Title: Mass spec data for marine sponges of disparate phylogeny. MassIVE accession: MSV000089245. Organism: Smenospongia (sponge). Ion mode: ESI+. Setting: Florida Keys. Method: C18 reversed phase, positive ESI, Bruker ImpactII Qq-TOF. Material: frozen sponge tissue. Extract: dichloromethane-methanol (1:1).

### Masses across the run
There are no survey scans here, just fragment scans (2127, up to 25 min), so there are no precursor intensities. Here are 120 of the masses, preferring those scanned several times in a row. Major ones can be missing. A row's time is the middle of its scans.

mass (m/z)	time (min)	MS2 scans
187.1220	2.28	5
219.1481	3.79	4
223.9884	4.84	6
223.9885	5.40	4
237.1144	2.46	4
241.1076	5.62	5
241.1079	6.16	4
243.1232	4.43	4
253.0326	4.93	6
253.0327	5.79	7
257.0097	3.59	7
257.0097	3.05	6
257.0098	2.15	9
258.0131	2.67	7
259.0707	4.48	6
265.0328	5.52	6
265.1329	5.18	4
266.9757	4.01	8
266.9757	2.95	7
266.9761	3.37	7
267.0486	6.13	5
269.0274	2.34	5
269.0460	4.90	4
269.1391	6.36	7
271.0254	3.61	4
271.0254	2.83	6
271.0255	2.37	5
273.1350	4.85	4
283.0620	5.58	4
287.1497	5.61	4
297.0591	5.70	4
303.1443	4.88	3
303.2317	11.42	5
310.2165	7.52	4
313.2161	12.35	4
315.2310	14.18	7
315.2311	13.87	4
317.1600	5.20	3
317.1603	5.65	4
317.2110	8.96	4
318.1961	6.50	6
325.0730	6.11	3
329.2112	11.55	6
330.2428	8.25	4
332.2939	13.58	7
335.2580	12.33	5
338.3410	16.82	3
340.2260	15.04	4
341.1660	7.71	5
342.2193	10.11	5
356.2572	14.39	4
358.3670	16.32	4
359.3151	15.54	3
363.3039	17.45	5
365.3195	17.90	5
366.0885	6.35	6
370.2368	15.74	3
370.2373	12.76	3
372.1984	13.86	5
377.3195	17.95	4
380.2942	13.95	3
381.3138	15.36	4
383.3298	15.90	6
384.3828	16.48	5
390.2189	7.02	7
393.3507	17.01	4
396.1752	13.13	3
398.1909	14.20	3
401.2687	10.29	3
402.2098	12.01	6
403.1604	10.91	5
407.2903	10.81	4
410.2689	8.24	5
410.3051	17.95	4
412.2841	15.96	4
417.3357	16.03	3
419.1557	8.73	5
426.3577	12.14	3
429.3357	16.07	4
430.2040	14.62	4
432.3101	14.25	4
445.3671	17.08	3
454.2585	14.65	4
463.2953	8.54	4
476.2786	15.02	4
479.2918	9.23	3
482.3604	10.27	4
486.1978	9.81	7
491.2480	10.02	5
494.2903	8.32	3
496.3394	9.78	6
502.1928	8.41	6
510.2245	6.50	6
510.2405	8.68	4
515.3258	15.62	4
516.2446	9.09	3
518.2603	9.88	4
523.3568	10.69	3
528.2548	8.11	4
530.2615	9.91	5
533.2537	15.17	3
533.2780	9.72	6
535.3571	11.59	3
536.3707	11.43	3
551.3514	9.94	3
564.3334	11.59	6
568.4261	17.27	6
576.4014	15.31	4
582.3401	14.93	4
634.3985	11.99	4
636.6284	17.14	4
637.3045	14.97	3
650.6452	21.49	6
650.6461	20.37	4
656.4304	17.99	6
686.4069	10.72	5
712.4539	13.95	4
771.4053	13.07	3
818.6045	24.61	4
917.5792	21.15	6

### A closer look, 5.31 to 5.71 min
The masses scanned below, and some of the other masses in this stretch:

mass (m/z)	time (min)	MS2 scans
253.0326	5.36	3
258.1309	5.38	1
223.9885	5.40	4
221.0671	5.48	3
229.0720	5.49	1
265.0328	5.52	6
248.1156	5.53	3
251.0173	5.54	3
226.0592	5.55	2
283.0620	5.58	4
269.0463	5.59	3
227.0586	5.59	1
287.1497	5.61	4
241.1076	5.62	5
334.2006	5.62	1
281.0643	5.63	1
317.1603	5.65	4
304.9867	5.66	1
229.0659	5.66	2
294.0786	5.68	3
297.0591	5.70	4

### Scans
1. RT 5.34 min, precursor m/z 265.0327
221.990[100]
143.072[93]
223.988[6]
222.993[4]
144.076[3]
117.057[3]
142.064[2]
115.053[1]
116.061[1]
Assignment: Ion C12H14BrN2+, likely [M+H]+ of C12H13BrN2; structure open. Likely class: Indoles and derivatives.
Ranked candidates for C12H13BrN2 [M+H]+: 8-Bromo-2-methyl-2,3,4,5-tetrahydro-1H-pyrido[4,3-b]indole, CN1CCc2[nH]c3ccc(Br)cc3c2C1: 8%; 7-bromo-2-methyl-3,4-dihydro-1H-pyrazino[1,2-a]indole, CN1CCn2c(cc3ccc(Br)cc32)C1: 4%; something else: 88%
Fragment ions: 143.072 = C10H9N+•; 221.990 = C10H9BrN+ (loss of C2H5N)

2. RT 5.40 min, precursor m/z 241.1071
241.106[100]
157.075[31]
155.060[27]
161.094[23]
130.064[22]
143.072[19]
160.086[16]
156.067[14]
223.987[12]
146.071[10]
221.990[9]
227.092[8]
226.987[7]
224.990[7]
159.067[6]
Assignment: Ion formula probably C13H13N4O+.
Fragment ions: 130.064 = C9H8N+ (loss of C4H5N3O); 143.072 = C10H9N+•; 146.071 = C8H8N3+ (loss of C5H5NO); 155.060 = C10H7N2+ (loss of C3H6N2O); 156.067 = C10H8N2+•; 157.075 = C10H9N2+ (loss of C3H4N2O); 159.067 = C8H7N4+ (loss of C5H6O); 160.086 = C9H10N3+ (loss of C4H3NO); 161.094 = C9H11N3+•; 227.092 = C12H11N4O+ (loss of CH2); 241.106 = precursor

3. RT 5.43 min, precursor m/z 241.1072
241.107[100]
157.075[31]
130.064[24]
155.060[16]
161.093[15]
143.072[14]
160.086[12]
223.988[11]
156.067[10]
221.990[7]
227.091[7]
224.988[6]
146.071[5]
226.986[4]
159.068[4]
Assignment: Ion formula probably C13H13N4O+.
Fragment ions: 130.064 = C9H8N+ (loss of C4H5N3O); 143.072 = C10H9N+•; 146.071 = C8H8N3+ (loss of C5H5NO); 155.060 = C10H7N2+ (loss of C3H6N2O); 156.067 = C10H8N2+•; 157.075 = C10H9N2+ (loss of C3H4N2O); 159.068 = C10H9NO+•; 160.086 = C9H10N3+ (loss of C4H3NO); 161.093 = C9H11N3+•; 227.091 = C12H11N4O+ (loss of CH2); 241.107 = precursor

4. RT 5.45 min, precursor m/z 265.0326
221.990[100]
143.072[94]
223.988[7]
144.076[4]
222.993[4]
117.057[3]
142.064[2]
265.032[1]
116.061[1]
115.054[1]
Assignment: Ion C12H14BrN2+, likely [M+H]+ of C12H13BrN2; structure open.
Ranked candidates for C12H13BrN2 [M+H]+: 8-Bromo-2-methyl-2,3,4,5-tetrahydro-1H-pyrido[4,3-b]indole, CN1CCc2[nH]c3ccc(Br)cc3c2C1: 8%; 7-bromo-2-methyl-3,4-dihydro-1H-pyrazino[1,2-a]indole, CN1CCn2c(cc3ccc(Br)cc32)C1: 4%; something else: 88%
Fragment ions: 143.072 = C10H9N+•; 221.990 = C10H9BrN+ (loss of C2H5N); 265.032 = precursor

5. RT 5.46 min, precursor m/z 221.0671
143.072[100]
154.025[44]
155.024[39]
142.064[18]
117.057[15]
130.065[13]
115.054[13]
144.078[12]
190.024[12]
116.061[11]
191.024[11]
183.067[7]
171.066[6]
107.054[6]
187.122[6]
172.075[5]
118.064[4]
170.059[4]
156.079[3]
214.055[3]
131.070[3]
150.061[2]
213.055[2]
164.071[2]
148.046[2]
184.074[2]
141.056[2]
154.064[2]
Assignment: Losses from the precursor: CH5N to 190.024. Low-mass fragments fit 130.065 C9H8N+, 115.054 C9H7+.

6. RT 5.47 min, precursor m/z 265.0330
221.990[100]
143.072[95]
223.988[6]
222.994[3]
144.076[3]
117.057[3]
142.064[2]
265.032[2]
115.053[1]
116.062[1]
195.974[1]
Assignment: Ion C12H14BrN2+, likely [M+H]+ of C12H13BrN2; structure open.
Ranked candidates for C12H13BrN2 [M+H]+: 8-Bromo-2-methyl-2,3,4,5-tetrahydro-1H-pyrido[4,3-b]indole, CN1CCc2[nH]c3ccc(Br)cc3c2C1: 8%; 7-bromo-2-methyl-3,4-dihydro-1H-pyrazino[1,2-a]indole, CN1CCn2c(cc3ccc(Br)cc32)C1: 4%; something else: 88%
Fragment ions: 143.072 = C10H9N+•; 221.990 = C10H9BrN+ (loss of C2H5N); 265.032 = precursor

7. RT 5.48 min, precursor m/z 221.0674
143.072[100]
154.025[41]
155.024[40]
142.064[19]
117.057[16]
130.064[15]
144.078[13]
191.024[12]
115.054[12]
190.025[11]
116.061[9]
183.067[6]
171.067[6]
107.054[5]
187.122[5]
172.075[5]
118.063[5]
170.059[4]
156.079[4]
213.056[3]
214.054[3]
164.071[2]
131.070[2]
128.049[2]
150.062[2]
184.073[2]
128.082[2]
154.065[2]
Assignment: Losses from the precursor: CH5N to 190.025. Low-mass fragments fit 115.054 C9H7+.

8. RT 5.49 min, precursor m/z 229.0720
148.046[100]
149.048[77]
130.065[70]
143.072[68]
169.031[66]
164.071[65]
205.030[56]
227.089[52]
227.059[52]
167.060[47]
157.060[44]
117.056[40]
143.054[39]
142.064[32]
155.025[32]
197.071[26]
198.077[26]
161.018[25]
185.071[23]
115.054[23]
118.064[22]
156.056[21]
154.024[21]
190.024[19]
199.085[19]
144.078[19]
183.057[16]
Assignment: Losses from the precursor: C3H2O3 to 143.072. Low-mass fragments fit 130.065 C9H8N+. Often a marker: 130.065 (indole methylene); isomers are possible.

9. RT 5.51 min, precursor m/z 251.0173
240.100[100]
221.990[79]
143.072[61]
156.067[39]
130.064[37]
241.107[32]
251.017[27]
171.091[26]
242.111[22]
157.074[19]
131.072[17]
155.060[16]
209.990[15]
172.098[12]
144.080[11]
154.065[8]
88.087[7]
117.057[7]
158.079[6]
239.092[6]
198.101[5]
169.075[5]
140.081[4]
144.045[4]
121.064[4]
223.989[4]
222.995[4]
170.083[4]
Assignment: Ion C11H12BrN2+, likely [M+H]+ of C11H11BrN2; structure open. Likely class: Indoles and derivatives.
Fragment ions: 130.064 = C9H8N+ (loss of C2H4BrN); 131.072 = C9H9N+•; 143.072 = C10H9N+•; 144.080 = C10H10N+ (loss of CH2BrN); 171.091 = C11H11N2+ (loss of HBr); 172.098 = C11H12N2+•; 209.990 = C9H9BrN+ (loss of C2H3N); 221.990 = C10H9BrN+ (loss of CH3N); 251.017 = precursor

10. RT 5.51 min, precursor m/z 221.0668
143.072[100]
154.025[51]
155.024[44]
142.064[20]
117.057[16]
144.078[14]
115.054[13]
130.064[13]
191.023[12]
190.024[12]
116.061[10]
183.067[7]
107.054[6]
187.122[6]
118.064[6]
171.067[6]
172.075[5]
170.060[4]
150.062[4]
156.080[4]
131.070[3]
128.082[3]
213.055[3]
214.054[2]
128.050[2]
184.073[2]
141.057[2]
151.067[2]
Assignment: Losses from the precursor: CH5N to 190.024. Low-mass fragments fit 115.054 C9H7+.

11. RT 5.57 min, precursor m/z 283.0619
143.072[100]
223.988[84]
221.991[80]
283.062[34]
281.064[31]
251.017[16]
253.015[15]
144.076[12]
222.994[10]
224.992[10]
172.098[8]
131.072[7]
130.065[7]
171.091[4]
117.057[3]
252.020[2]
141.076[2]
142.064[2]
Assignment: Ion formula probably C13H18BrN2+. What was isolated is the M+2 isotope of that ion.

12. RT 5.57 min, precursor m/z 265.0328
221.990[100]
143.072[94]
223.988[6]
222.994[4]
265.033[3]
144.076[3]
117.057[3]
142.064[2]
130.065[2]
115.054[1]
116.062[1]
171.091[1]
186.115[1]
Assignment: Ion C12H14BrN2+, likely [M+H]+ of C12H13BrN2; structure open.
Ranked candidates for C12H13BrN2 [M+H]+: 8-Bromo-2-methyl-2,3,4,5-tetrahydro-1H-pyrido[4,3-b]indole, CN1CCc2[nH]c3ccc(Br)cc3c2C1: 8%; 7-bromo-2-methyl-3,4-dihydro-1H-pyrazino[1,2-a]indole, CN1CCn2c(cc3ccc(Br)cc32)C1: 4%; something else: 88%
Fragment ions: 143.072 = C10H9N+•; 221.990 = C10H9BrN+ (loss of C2H5N); 265.033 = precursor

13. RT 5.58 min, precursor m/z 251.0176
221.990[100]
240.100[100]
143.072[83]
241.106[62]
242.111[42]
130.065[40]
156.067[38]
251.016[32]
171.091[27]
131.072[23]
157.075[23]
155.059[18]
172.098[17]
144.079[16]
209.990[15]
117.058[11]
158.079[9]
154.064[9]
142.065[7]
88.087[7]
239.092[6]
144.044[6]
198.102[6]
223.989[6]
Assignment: Ion C11H12BrN2+, likely [M+H]+ of C11H11BrN2; structure open.
Fragment ions: 117.058 = C8H7N+•; 130.065 = C9H8N+ (loss of C2H4BrN); 131.072 = C9H9N+•; 142.065 = C10H8N+ (loss of CH4BrN); 143.072 = C10H9N+•; 157.075 = C10H9N2+ (loss of CH3Br); 171.091 = C11H11N2+ (loss of HBr); 172.098 = C11H12N2+•; 209.990 = C9H9BrN+ (loss of C2H3N); 221.990 = C10H9BrN+ (loss of CH3N); 251.016 = precursor

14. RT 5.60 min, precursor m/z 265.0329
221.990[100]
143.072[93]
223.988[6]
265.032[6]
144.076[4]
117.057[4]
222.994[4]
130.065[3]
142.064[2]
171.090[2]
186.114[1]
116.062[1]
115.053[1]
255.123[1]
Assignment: Ion formula C12H14BrN2+; adduct and structure open. Likely class: Indoles and derivatives.
Fragment ions: 143.072 = C10H9N+•; 221.990 = C10H9BrN+ (loss of C2H5N); 265.032 = precursor

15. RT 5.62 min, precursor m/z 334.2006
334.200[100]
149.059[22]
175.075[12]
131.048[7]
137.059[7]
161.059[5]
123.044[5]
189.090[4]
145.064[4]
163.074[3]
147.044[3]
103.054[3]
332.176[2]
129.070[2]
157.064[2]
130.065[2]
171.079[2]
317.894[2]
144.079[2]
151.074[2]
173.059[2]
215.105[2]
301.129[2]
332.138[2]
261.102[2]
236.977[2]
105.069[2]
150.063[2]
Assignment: Ion C19H28NO4+, likely [M+H]+ of C19H27NO4; structure open.
Fragment ions: 103.054 = C8H7+; 105.069 = C8H9+; 123.044 = C7H7O2+; 129.070 = C10H9+; 130.065 = C9H8N+; 131.048 = C9H7O+; 137.059 = C8H9O2+ (loss of C11H19NO2); 145.064 = C10H9O+ (loss of C9H19NO3); 147.044 = C9H7O2+ (loss of C10H21NO2); 149.059 = C9H9O2+ (loss of C10H19NO2); 157.064 = C11H9O+ (loss of C8H19NO3); 161.059 = C10H9O2+ (loss of C9H19NO2); 163.074 = C10H11O2+ (loss of C9H17NO2); 171.079 = C12H11O+ (loss of C7H17NO3); 173.059 = C11H9O2+ (loss of C8H19NO2); 175.075 = C11H11O2+ (loss of C8H17NO2); 189.090 = C12H13O2+ (loss of C7H15NO2); 215.105 = C14H15O2+ (loss of C5H13NO2); 334.200 = precursor

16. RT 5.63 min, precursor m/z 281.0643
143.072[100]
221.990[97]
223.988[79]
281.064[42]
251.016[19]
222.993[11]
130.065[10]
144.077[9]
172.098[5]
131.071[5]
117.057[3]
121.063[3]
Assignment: Ion formula C13H18BrN2+; adduct and structure open.
Ranked candidates for C13H18BrN2 [M]+: 2-(5-bromo-1H-indol-3-yl)ethyl-trimethylazanium, C[N+](C)(C)CCc1c[nH]c2ccc(Br)cc12: 17%; C[N+](C)(C)CCc1c[nH]c2cc(Br)ccc12 (in silico): 4%; something else: 79%
Fragment ions: 130.065 = C9H8N+ (loss of C4H10BrN); 143.072 = C10H9N+•; 221.990 = C10H9BrN+ (loss of C3H9N); 251.016 = C11H12BrN2+ (loss of C2H6); 281.064 = precursor

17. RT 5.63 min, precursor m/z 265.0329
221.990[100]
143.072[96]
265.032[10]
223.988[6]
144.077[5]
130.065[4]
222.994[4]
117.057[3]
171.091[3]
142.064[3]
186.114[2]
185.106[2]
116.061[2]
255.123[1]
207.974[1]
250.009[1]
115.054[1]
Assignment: Ion formula C12H14BrN2+; adduct and structure open.
Fragment ions: 130.065 = C9H8N+ (loss of C3H6BrN); 143.072 = C10H9N+•; 221.990 = C10H9BrN+ (loss of C2H5N); 265.032 = precursor

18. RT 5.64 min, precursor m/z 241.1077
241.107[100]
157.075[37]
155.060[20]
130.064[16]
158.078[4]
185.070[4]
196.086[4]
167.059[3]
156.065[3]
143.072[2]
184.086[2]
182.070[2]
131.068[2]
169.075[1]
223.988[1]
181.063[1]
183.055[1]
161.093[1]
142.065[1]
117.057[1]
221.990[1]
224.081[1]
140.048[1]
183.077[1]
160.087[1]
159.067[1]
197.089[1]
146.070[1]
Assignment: Ion C13H13N4O+, likely [M+H]+ of C13H12N4O; structure open.
Ranked candidates for C13H12N4O [M+H]+: CN1C(=N)NC(=Cc2c[nH]c3ccccc23)C1=O: 25%; CNc1nc(O)c(C=C2C=Nc3ccccc32)[nH]1: 19%; 5-isoquinolin-4-yl-2-methyliminoimidazolidin-4-one, CN=C1NC(=O)C(c2cncc3ccccc23)N1: 7%; CN1C(=N)NC(=O)C1=Cc1c[nH]c2ccccc12: 5%; something else: 44%
Fragment ions: 130.064 = C9H8N+ (loss of C4H5N3O); 155.060 = C10H7N2+ (loss of C3H6N2O); 157.075 = C10H9N2+ (loss of C3H4N2O); 167.059 = C11H7N2+ (loss of C2H6N2O); 182.070 = C11H8N3+ (loss of C2H5NO); 184.086 = C11H10N3+ (loss of C2H3NO); 185.070 = C11H9N2O+ (loss of C2H4N2); 196.086 = C12H10N3+ (loss of CH3NO); 241.107 = precursor

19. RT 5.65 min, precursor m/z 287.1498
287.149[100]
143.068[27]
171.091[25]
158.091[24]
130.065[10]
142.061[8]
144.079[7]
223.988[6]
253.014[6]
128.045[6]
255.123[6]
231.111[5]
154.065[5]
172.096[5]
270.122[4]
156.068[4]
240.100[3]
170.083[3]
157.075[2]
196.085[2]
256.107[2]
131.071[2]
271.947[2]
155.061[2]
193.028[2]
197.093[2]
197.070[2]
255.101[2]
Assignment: Losses from the precursor: NH3 to 270.122, CH4O to 255.123. Ranked ion formulas (unconfirmed): C15H19N4O2+ 0.93. If right, neutral C15H18N4O2, [M+H]+. Assuming C15H19N4O2+: assigned product ions: 270.122 C15H16N3O2+, 256.107 C14H14N3O2+, 255.123 C14H15N4O+, 231.111 C13H15N2O2+, 197.070 C12H9N2O+, 171.091 C11H11N2+, 158.091 C6H12N3O2+, 157.075 C10H9N2+, 155.061 C10H7N2+, 154.065 C11H8N+, 142.061 C5H8N3O2+, 130.065 C9H8N+, 128.045 C4H6N3O2+.

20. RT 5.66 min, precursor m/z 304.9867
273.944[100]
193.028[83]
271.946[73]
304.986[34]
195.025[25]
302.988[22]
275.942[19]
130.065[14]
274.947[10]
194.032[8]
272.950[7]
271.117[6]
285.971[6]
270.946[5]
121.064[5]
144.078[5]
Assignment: Losses from the precursor: CH5N to 273.944.

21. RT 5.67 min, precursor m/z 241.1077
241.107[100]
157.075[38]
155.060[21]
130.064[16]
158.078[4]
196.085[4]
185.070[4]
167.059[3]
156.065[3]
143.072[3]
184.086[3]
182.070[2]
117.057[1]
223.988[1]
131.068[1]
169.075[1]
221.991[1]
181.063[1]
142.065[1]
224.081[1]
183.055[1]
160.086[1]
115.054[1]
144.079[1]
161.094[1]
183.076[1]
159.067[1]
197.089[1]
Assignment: Ion C13H13N4O+, likely [M+H]+ of C13H12N4O; structure open.
Ranked candidates for C13H12N4O [M+H]+: CN1C(=N)NC(=Cc2c[nH]c3ccccc23)C1=O: 25%; CNc1nc(O)c(C=C2C=Nc3ccccc32)[nH]1: 19%; 5-isoquinolin-4-yl-2-methyliminoimidazolidin-4-one, CN=C1NC(=O)C(c2cncc3ccccc23)N1: 7%; CN1C(=N)NC(=O)C1=Cc1c[nH]c2ccccc12: 5%; something else: 44%
Fragment ions: 130.064 = C9H8N+ (loss of C4H5N3O); 155.060 = C10H7N2+ (loss of C3H6N2O); 157.075 = C10H9N2+ (loss of C3H4N2O); 167.059 = C11H7N2+ (loss of C2H6N2O); 182.070 = C11H8N3+ (loss of C2H5NO); 184.086 = C11H10N3+ (loss of C2H3NO); 185.070 = C11H9N2O+ (loss of C2H4N2); 196.085 = C12H10N3+ (loss of CH3NO); 241.107 = precursor

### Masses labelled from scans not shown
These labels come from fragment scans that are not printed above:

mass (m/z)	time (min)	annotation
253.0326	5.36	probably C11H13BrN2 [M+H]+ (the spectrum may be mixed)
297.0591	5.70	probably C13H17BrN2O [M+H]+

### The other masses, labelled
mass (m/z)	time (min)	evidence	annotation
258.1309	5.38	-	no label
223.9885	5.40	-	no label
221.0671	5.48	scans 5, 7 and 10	no label
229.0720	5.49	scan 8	no label
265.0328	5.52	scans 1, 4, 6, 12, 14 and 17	probably C12H13BrN2 [M+H]+
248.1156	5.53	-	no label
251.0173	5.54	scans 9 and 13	probably C11H11BrN2 [M+H]+
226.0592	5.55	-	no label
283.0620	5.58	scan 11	perhaps an isotope peak of C13H18BrN2+
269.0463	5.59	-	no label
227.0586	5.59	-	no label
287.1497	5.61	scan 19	no label
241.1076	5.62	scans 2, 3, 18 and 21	probably C13H12N4O [M+H]+
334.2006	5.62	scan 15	probably C19H27NO4 [M+H]+
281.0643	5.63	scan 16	C13H18BrN2+
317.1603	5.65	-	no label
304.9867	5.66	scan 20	no label
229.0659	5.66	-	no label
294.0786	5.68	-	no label